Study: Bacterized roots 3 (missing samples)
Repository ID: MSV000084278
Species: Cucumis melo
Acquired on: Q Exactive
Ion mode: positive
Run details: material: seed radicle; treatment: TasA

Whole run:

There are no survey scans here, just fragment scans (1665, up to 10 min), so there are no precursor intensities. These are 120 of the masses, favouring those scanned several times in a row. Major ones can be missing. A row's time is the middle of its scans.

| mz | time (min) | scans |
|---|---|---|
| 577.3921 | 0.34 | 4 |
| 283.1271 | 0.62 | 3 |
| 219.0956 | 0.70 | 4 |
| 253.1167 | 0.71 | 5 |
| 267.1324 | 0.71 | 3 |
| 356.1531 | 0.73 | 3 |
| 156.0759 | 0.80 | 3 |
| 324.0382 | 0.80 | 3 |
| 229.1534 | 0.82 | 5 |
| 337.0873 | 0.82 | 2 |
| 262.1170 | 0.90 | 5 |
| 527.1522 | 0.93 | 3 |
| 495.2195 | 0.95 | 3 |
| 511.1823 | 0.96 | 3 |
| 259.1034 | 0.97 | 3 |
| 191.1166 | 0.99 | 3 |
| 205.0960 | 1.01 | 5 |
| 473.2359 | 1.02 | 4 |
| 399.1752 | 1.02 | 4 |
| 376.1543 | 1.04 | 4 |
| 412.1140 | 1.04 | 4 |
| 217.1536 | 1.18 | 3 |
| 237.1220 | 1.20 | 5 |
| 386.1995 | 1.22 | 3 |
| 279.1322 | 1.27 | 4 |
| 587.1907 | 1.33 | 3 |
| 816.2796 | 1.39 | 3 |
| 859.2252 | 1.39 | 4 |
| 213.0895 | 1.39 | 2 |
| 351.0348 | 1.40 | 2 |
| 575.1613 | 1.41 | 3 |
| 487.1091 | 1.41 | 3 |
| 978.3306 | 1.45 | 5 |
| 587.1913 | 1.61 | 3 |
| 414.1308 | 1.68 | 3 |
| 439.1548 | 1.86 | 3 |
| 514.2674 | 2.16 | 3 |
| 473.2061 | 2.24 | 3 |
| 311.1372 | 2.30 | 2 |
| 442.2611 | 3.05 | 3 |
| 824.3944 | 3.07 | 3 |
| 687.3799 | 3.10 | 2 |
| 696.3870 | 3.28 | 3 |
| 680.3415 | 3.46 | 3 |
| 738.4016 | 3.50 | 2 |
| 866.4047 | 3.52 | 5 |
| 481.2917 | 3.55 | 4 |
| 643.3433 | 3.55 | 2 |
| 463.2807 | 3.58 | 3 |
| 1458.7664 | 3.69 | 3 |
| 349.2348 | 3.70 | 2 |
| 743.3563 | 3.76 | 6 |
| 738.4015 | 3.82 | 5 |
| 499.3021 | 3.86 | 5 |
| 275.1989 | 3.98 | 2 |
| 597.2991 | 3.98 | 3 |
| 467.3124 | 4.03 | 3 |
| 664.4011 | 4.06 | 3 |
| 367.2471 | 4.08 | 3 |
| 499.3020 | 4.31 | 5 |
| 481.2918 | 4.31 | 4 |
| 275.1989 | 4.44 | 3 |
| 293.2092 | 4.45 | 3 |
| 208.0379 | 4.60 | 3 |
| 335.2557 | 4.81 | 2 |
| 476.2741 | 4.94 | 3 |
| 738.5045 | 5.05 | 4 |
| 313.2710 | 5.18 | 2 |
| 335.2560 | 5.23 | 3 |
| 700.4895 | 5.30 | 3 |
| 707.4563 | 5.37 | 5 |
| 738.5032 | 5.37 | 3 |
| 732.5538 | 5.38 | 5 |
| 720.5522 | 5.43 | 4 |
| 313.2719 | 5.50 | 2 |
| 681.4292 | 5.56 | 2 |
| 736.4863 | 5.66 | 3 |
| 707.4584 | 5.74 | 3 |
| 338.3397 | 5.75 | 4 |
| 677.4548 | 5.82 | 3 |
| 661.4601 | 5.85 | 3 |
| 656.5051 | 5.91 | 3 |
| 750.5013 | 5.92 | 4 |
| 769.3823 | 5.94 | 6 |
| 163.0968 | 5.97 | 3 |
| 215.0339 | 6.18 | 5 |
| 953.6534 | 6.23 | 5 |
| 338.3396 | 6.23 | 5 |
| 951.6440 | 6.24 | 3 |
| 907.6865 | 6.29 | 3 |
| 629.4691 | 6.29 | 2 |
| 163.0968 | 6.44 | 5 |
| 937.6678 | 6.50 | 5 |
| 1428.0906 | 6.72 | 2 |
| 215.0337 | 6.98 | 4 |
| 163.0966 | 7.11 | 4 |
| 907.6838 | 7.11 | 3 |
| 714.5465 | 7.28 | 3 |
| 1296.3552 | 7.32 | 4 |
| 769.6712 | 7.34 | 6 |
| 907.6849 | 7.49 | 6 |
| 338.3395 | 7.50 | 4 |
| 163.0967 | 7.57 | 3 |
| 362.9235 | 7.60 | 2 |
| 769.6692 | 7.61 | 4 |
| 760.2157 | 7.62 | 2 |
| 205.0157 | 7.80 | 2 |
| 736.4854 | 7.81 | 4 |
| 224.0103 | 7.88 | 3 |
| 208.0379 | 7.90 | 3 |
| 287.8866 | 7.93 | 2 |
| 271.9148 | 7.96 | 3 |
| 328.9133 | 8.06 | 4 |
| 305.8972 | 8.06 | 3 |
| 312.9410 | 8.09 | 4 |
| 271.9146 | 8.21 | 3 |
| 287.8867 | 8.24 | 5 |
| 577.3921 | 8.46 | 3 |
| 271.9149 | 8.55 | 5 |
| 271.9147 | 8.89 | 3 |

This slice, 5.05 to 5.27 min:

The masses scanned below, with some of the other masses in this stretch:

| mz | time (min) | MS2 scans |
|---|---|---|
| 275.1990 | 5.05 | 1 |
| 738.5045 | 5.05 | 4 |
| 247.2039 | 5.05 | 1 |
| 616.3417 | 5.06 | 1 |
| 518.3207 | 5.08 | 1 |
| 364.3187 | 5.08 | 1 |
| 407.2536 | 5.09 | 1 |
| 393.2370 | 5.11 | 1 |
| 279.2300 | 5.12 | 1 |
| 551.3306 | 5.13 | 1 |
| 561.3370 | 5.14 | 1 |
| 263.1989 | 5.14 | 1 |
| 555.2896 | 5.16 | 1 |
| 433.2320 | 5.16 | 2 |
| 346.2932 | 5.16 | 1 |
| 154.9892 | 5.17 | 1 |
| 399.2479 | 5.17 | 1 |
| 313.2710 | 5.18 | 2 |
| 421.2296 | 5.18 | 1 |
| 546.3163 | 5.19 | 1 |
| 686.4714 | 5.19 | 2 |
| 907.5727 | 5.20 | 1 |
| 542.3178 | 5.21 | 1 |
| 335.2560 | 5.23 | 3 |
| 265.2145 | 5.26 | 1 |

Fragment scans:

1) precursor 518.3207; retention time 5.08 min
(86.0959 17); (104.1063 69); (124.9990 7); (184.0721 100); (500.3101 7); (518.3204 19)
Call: Lipid: LPC 18:3 (C26H48NO7P, [M+H]+).
Peak formulas, by exact mass: m/z 518.3204 C26H49NO7P+ precursor; m/z 500.3101 C26H47NO6P+ (H2O lost); m/z 184.0721 C5H15NO4P+; m/z 124.9990 C2H6O4P+; m/z 104.1063 C5H14NO+; m/z 86.0959 C5H12N+

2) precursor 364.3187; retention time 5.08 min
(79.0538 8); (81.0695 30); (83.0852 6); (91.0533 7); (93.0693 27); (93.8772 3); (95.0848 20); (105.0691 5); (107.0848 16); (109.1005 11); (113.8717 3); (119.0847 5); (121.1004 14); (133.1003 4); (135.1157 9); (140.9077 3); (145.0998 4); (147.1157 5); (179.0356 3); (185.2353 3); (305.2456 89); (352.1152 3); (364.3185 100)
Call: Likely formula C23H42NO2 ([M]+, ion C23H42NO2+).
Peak formulas, by exact mass: m/z 364.3185 C23H42NO2+ precursor; m/z 305.2456 C20H33O2+ (C3H9N lost); m/z 147.1157 C11H15+; m/z 145.0998 C11H13+; m/z 135.1157 C10H15+; m/z 133.1003 C10H13+; m/z 121.1004 C9H13+; m/z 119.0847 C9H11+; m/z 109.1005 C8H13+; m/z 107.0848 C8H11+; m/z 105.0691 C8H9+; m/z 95.0848 C7H11+; m/z 93.0693 C7H9+; m/z 91.0533 C7H7+; m/z 83.0852 C6H11+; m/z 81.0695 C6H9+; m/z 79.0538 C6H7+

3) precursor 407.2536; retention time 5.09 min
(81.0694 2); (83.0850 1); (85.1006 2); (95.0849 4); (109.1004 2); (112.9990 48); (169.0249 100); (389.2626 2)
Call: Likely formula C20H39O6P ([M+H]+, ion C20H40O6P+).
Peak formulas, by exact mass: m/z 169.0249 C4H10O5P+; m/z 112.9990 CH6O4P+
Possible structures (probability): CCCCCCCCCCCCCCCC(=O)OCC1COP(=O)(OC)O1 as [M+H]+ (in silico): 0.16; CCCCCCCCCCCCCCCC(=O)OCC(O)COP(=O)(O)OC as [M+H-H2O]+: 0.09; something else: 0.75

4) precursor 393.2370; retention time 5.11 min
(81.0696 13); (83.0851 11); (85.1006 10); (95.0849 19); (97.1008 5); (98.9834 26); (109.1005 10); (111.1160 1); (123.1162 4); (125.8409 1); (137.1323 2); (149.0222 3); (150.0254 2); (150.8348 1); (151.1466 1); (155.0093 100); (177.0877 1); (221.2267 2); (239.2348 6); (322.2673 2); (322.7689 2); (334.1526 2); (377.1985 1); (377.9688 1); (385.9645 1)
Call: Composition C19H38O6P+; not identified further.
Peak formulas, by exact mass: m/z 239.2348 C16H31O+; m/z 155.0093 C3H8O5P+; m/z 123.1162 C9H15+; m/z 109.1005 C8H13+; m/z 98.9834 H4O4P+; m/z 97.1008 C7H13+; m/z 95.0849 C7H11+; m/z 85.1006 C6H13+; m/z 83.0851 C6H11+; m/z 81.0696 C6H9+

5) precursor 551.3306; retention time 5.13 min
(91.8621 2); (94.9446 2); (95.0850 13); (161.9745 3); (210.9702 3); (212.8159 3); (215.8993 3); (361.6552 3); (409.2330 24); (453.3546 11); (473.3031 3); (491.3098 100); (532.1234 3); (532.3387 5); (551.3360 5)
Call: Likely formula C32H48O6 ([M+Na]+, ion C32H48NaO6+).
Peak formulas, by exact mass: m/z 551.3360 C32H48NaO6+ precursor; m/z 491.3098 C30H44NaO4+ (C2H4O2 lost); m/z 95.0850 C7H11+

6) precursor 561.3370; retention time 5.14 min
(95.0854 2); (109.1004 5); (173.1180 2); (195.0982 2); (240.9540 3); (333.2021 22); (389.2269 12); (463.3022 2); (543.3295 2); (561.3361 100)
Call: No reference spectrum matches. No confident formula. Small ions: 109.1004 C8H13+, 95.0854 C7H11+.

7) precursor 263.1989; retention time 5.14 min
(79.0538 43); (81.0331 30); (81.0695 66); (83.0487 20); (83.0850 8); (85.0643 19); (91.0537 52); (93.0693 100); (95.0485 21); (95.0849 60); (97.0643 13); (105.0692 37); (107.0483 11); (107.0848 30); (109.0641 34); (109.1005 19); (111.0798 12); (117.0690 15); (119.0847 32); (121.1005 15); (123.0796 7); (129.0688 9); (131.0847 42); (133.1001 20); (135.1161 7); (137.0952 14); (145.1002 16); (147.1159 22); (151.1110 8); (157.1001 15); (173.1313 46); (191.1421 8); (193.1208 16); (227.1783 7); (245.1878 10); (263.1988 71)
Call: Composition C17H27O2+; not identified further.
Peak formulas, by exact mass: m/z 263.1988 C17H27O2+ precursor; m/z 245.1878 C17H25O+ (H2O lost); m/z 227.1783 C17H23+ (2 H2O lost); m/z 193.1208 C12H17O2+ (C5H10 lost); m/z 191.1421 C13H19O+ (C4H8O lost); m/z 173.1313 C13H17+ (C4H10O2 lost); m/z 151.1110 C10H15O+; m/z 147.1159 C11H15+; m/z 145.1002 C11H13+; m/z 137.0952 C9H13O+; m/z 135.1161 C10H15+; m/z 133.1001 C10H13+; m/z 131.0847 C10H11+; m/z 129.0688 C10H9+; m/z 123.0796 C8H11O+; m/z 121.1005 C9H13+; m/z 119.0847 C9H11+; m/z 117.0690 C9H9+; m/z 111.0798 C7H11O+; m/z 109.1005 C8H13+; m/z 109.0641 C7H9O+; m/z 107.0848 C8H11+; m/z 107.0483 C7H7O+; m/z 105.0692 C8H9+; m/z 97.0643 C6H9O+; m/z 95.0849 C7H11+; m/z 95.0485 C6H7O+; m/z 93.0693 C7H9+; m/z 91.0537 C7H7+; m/z 85.0643 C5H9O+; m/z 83.0850 C6H11+; m/z 83.0487 C5H7O+; m/z 81.0695 C6H9+; m/z 81.0331 C5H5O+; m/z 79.0538 C6H7+
Possible structures for C17H28O3 [M+H-H2O]+ (probability): 5-Pentyl-2-furanoctanoic acid, CCCCCc1ccc(CCCCCCCC(=O)O)o1: 0.10; something else: 0.90

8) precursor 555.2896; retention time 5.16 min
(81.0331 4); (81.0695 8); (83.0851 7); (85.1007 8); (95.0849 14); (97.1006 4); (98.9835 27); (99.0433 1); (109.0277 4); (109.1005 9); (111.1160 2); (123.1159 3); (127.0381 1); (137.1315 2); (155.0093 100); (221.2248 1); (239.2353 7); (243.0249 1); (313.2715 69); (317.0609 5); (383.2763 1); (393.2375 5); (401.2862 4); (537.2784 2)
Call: Likely the lipid LPI 16:0 (C25H49O12P, [M+H-H2O]+).
Peak formulas, by exact mass: m/z 393.2375 C19H38O6P+; m/z 317.0609 C9H18O10P+; m/z 313.2715 C19H37O3+; m/z 239.2353 C16H31O+; m/z 155.0093 C3H8O5P+; m/z 109.1005 C8H13+; m/z 109.0277 C6H5O2+; m/z 98.9835 H4O4P+; m/z 95.0849 C7H11+; m/z 85.1007 C6H13+; m/z 83.0851 C6H11+; m/z 81.0695 C6H9+

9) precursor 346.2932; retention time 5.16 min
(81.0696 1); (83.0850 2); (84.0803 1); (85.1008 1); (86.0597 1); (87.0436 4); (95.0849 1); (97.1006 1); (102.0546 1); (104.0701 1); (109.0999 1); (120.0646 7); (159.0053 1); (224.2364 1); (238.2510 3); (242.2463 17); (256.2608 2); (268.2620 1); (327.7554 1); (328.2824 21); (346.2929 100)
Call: Composition C19H40NO4+; not identified further.
Peak formulas, by exact mass: m/z 346.2929 C19H40NO4+ precursor; m/z 328.2824 C19H38NO3+ (H2O lost); m/z 256.2608 C16H34NO+ (C3H6O3 lost); m/z 242.2463 C15H32NO+; m/z 238.2510 C16H32N+; m/z 224.2364 C15H30N+; m/z 120.0646 C4H10NO3+; m/z 97.1006 C7H13+; m/z 95.0849 C7H11+; m/z 87.0436 C4H7O2+; m/z 86.0597 C4H8NO+; m/z 84.0803 C5H10N+; m/z 83.0850 C6H11+; m/z 81.0696 C6H9+

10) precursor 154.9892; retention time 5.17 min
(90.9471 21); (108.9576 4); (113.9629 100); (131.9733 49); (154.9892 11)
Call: Likely inorganic or metal-containing ion.

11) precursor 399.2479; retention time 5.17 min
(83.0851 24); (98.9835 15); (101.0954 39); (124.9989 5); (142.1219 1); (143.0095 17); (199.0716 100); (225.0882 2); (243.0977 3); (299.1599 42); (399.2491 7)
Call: [M+H]+ of Tri(butoxyethyl)phosphate (C18H39O7P); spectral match. CCCCOCCOP(=O)(OCCOCCCC)OCCOCCCC.
Peak formulas, by exact mass: m/z 399.2491 C18H40O7P+ precursor; m/z 299.1599 C12H28O6P+ (piece *OP(=O)(OCCOCCCC)OCCOCCCC); m/z 243.0977 C8H20O6P+; m/z 199.0716 C6H16O5P+; m/z 143.0095 C2H8O5P+; m/z 124.9989 C2H6O4P+; m/z 101.0954 C6H13O+ (piece *CCOCCCC); m/z 98.9835 H4O4P+; m/z 83.0851 C6H11+

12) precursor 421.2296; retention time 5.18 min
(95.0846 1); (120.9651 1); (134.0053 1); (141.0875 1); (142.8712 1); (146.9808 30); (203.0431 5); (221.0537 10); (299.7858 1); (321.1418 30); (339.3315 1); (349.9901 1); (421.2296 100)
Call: Elutes with scan 11, and the two masses fit one molecule, C18H39O7P, as [M+H]+ there and [M+Na]+ here. So this ion is probably C18H39NaO7P+.
Peak formulas, by exact mass: m/z 421.2296 C18H39NaO7P+ precursor; m/z 321.1418 C12H27NaO6P+; m/z 221.0537 C6H15NaO5P+; m/z 203.0431 C6H13NaO4P+; m/z 146.9808 C2H5NaO4P+; m/z 141.0875 C6H14NaO2+
Possible structures for C18H39O7P [M+Na]+ (probability): Tri(butoxyethyl)phosphate, CCCCOCCOP(=O)(OCCOCCCC)OCCOCCCC: 0.17; something else: 0.83

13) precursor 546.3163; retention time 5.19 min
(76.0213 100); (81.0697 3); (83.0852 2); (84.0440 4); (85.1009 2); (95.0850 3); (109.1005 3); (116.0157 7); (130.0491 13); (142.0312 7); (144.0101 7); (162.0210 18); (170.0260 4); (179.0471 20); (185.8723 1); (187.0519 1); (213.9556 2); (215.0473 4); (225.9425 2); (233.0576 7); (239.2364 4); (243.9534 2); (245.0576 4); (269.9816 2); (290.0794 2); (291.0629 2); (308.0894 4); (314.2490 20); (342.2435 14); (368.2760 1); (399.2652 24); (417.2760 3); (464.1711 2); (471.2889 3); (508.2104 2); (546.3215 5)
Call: Likely CCCCCCCCCCCCCCCC(=O)NC(CCC(=O)NC(CS)C(=O)NCC(=O)O)C(=O)O or a close isomer (C26H47N3O7S, [M+H]+).
Peak formulas, by exact mass: m/z 546.3215 C26H48N3O7S+ precursor; m/z 399.2652 C21H39N2O3S+; m/z 342.2435 C19H36NO2S+; m/z 314.2490 C18H36NOS+; m/z 162.0210 C5H8NO3S+; m/z 144.0101 C5H6NO2S+; m/z 142.0312 C6H8NOS+; m/z 130.0491 C5H8NO3+; m/z 116.0157 C4H6NOS+; m/z 76.0213 C2H6NS+
Possible structures for C26H47N3O7S [M+H]+ (probability): CCCCCCCCCCCCCCCC(=O)NC(CCC(=O)NC(CS)C(=O)NCC(=O)O)C(=O)O: 0.10; something else: 0.90

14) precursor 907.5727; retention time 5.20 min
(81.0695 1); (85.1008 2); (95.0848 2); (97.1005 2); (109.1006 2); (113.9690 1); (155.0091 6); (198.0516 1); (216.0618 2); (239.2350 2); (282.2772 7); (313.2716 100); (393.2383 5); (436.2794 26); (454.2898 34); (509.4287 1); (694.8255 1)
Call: Composition C42H89N2O14P2+; not identified further.
Peak formulas, by exact mass: m/z 454.2898 C21H45NO7P+; m/z 436.2794 C21H43NO6P+; m/z 313.2716 C19H37O3+; m/z 282.2772 C18H36NO+; m/z 155.0091 C3H8O5P+

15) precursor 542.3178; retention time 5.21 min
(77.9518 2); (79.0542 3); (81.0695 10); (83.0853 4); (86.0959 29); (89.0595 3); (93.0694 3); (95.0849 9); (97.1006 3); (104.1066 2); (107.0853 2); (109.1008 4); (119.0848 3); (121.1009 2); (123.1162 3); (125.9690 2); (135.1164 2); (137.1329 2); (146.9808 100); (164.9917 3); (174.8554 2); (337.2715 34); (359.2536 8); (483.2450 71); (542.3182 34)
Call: Likely formula C26H50NO7P ([M+Na]+, ion C26H50NNaO7P+).
Peak formulas, by exact mass: m/z 542.3182 C26H50NNaO7P+ precursor; m/z 483.2450 C23H41NaO7P+ (C3H9N lost); m/z 359.2536 C21H36NaO3+; m/z 337.2715 C21H37O3+; m/z 146.9808 C2H5NaO4P+; m/z 95.0849 C7H11+; m/z 86.0959 C5H12N+; m/z 83.0853 C6H11+; m/z 81.0695 C6H9+

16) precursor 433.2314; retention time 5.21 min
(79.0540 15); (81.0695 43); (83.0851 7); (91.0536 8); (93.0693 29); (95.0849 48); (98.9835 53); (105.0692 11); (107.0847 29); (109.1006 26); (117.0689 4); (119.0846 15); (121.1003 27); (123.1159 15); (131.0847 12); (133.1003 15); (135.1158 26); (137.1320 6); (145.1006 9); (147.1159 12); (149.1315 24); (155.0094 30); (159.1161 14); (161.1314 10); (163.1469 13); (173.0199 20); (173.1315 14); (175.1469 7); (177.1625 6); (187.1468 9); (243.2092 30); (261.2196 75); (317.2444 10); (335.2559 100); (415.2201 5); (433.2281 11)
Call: Composition C21H38O7P+; not identified further.
Peak formulas, by exact mass: m/z 433.2281 C21H38O7P+ precursor; m/z 415.2201 C21H36O6P+ (H2O lost); m/z 335.2559 C21H35O3+ (H3PO4 lost); m/z 261.2196 C18H29O+; m/z 243.2092 C18H27+; m/z 187.1468 C14H19+; m/z 177.1625 C13H21+; m/z 175.1469 C13H19+; m/z 173.1315 C13H17+; m/z 173.0199 C3H10O6P+; m/z 163.1469 C12H19+; m/z 161.1314 C12H17+; m/z 159.1161 C12H15+; m/z 155.0094 C3H8O5P+; m/z 149.1315 C11H17+; m/z 147.1159 C11H15+; m/z 145.1006 C11H13+; m/z 137.1320 C10H17+; m/z 135.1158 C10H15+; m/z 133.1003 C10H13+; m/z 131.0847 C10H11+; m/z 123.1159 C9H15+; m/z 121.1003 C9H13+; m/z 119.0846 C9H11+; m/z 109.1006 C8H13+; m/z 107.0847 C8H11+; m/z 105.0692 C8H9+; m/z 98.9835 H4O4P+; m/z 95.0849 C7H11+; m/z 93.0693 C7H9+; m/z 91.0536 C7H7+; m/z 83.0851 C6H11+; m/z 81.0695 C6H9+; m/z 79.0540 C6H7+

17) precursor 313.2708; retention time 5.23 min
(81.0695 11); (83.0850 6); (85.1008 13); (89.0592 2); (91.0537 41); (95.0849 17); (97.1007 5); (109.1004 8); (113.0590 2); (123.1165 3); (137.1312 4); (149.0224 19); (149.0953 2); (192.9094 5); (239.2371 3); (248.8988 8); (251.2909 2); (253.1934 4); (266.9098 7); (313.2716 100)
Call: Likely the lipid MG 16:0 (C19H38O4, [M+H-H2O]+).
Peak formulas, by exact mass: m/z 313.2716 C19H37O3+ precursor; m/z 149.0953 C10H13O+; m/z 137.1312 C10H17+; m/z 123.1165 C9H15+; m/z 113.0590 C6H9O2+; m/z 109.1004 C8H13+; m/z 97.1007 C7H13+; m/z 95.0849 C7H11+; m/z 91.0537 C7H7+; m/z 85.1008 C6H13+; m/z 83.0850 C6H11+; m/z 81.0695 C6H9+

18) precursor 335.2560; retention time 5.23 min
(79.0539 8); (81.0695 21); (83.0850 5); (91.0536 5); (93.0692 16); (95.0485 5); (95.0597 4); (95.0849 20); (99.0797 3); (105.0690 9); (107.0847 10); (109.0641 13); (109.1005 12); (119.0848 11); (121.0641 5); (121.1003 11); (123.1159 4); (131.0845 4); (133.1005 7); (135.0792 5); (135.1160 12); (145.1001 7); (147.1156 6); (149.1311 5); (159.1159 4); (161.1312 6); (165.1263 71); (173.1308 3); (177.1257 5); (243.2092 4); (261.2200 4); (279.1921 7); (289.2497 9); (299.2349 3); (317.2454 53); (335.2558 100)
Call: Composition C21H35O3+; not identified further.
Peak formulas, by exact mass: m/z 335.2558 C21H35O3+ precursor; m/z 317.2454 C21H33O2+ (H2O lost); m/z 299.2349 C21H31O+ (2 H2O lost); m/z 289.2497 C20H33O+ (CH2O2 lost); m/z 261.2200 C18H29O+ (C3H6O2 lost); m/z 243.2092 C18H27+ (C3H8O3 lost); m/z 177.1257 C12H17O+; m/z 173.1308 C13H17+; m/z 165.1263 C11H17O+; m/z 161.1312 C12H17+; m/z 159.1159 C12H15+; m/z 149.1311 C11H17+; m/z 147.1156 C11H15+; m/z 145.1001 C11H13+; m/z 135.1160 C10H15+; m/z 135.0792 C9H11O+; m/z 133.1005 C10H13+; m/z 131.0845 C10H11+; m/z 123.1159 C9H15+; m/z 121.1003 C9H13+; m/z 121.0641 C8H9O+; m/z 119.0848 C9H11+; m/z 109.1005 C8H13+; m/z 109.0641 C7H9O+; m/z 107.0847 C8H11+; m/z 105.0690 C8H9+; m/z 99.0797 C6H11O+; m/z 95.0849 C7H11+; m/z 95.0485 C6H7O+; m/z 93.0692 C7H9+; m/z 91.0536 C7H7+; m/z 83.0850 C6H11+; m/z 81.0695 C6H9+; m/z 79.0539 C6H7+

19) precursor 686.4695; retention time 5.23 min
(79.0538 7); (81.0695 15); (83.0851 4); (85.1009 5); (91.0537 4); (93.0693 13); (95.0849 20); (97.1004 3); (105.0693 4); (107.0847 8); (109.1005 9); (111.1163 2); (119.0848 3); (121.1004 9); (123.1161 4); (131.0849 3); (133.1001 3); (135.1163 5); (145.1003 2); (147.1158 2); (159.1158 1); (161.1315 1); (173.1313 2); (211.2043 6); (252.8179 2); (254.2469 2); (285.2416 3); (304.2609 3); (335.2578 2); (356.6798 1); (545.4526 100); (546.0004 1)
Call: Lipid: PE 32:3 (C37H68NO8P, [M+H]+). Only the total of carbons and double bonds is known.
Peak formulas, by exact mass: m/z 545.4526 C35H61O4+; m/z 211.2043 C14H27O+; m/z 135.1163 C10H15+; m/z 123.1161 C9H15+; m/z 121.1004 C9H13+; m/z 109.1005 C8H13+; m/z 107.0847 C8H11+; m/z 105.0693 C8H9+; m/z 95.0849 C7H11+; m/z 93.0693 C7H9+; m/z 85.1009 C6H13+; m/z 81.0695 C6H9+; m/z 79.0538 C6H7+

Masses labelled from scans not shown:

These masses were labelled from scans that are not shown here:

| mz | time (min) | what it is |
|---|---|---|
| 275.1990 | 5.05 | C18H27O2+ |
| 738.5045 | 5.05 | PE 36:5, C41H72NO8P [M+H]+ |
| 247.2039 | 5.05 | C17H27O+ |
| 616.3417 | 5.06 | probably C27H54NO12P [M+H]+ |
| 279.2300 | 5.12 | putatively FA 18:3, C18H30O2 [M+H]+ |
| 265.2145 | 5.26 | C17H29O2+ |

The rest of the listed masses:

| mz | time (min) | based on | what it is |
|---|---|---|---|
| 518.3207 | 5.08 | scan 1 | LPC 18:3, C26H48NO7P [M+H]+ |
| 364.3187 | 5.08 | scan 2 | probably C23H42NO2 [M]+ |
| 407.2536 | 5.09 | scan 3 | probably C20H39O6P [M+H]+ |
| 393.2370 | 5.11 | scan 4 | C19H38O6P+ |
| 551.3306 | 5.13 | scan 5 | probably C32H48O6 [M+Na]+ |
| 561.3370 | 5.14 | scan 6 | unlabelled |
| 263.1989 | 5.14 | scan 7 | C17H27O2+ |
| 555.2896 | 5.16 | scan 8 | likely LPI 16:0, C25H49O12P [M+H-H2O]+ |
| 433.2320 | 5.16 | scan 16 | C21H38O7P+ |
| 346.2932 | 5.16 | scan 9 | C19H40NO4+ |
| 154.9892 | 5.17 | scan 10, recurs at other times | probably an inorganic or metal-containing ion (perhaps background, or a peak's tail) |
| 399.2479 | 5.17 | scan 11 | putatively Tri(butoxyethyl)phosphate, C18H39O7P [M+H]+, usually a lab contaminant |
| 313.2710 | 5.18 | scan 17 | likely MG 16:0, C19H38O4 [M+H-H2O]+ |
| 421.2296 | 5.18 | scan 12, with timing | probably [M+Na]+ of the molecule that gives 399.2479 (putatively Tri(butoxyethyl)phosphate), usually a lab contaminant |
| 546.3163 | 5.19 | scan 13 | likely CCCCCCCCCCCCCCCC(=O)NC(CCC(=O)NC(CS)C(=O)NCC(=O)O)C(=O)O or an isomer, C26H47N3O7S [M+H]+ |
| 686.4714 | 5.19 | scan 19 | PE 32:3, C37H68NO8P [M+H]+ |
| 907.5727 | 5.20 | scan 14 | C42H89N2O14P2+ |
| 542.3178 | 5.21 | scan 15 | probably C26H50NO7P [M+Na]+ |
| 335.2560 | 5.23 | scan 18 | C21H35O3+ |

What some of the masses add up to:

- At 5.17 min, 2 masses probably come from one molecule, putatively Tri(butoxyethyl)phosphate (C18H39O7P), usually a lab contaminant: 399.2479 [M+H]+ and 421.2296 [M+Na]+.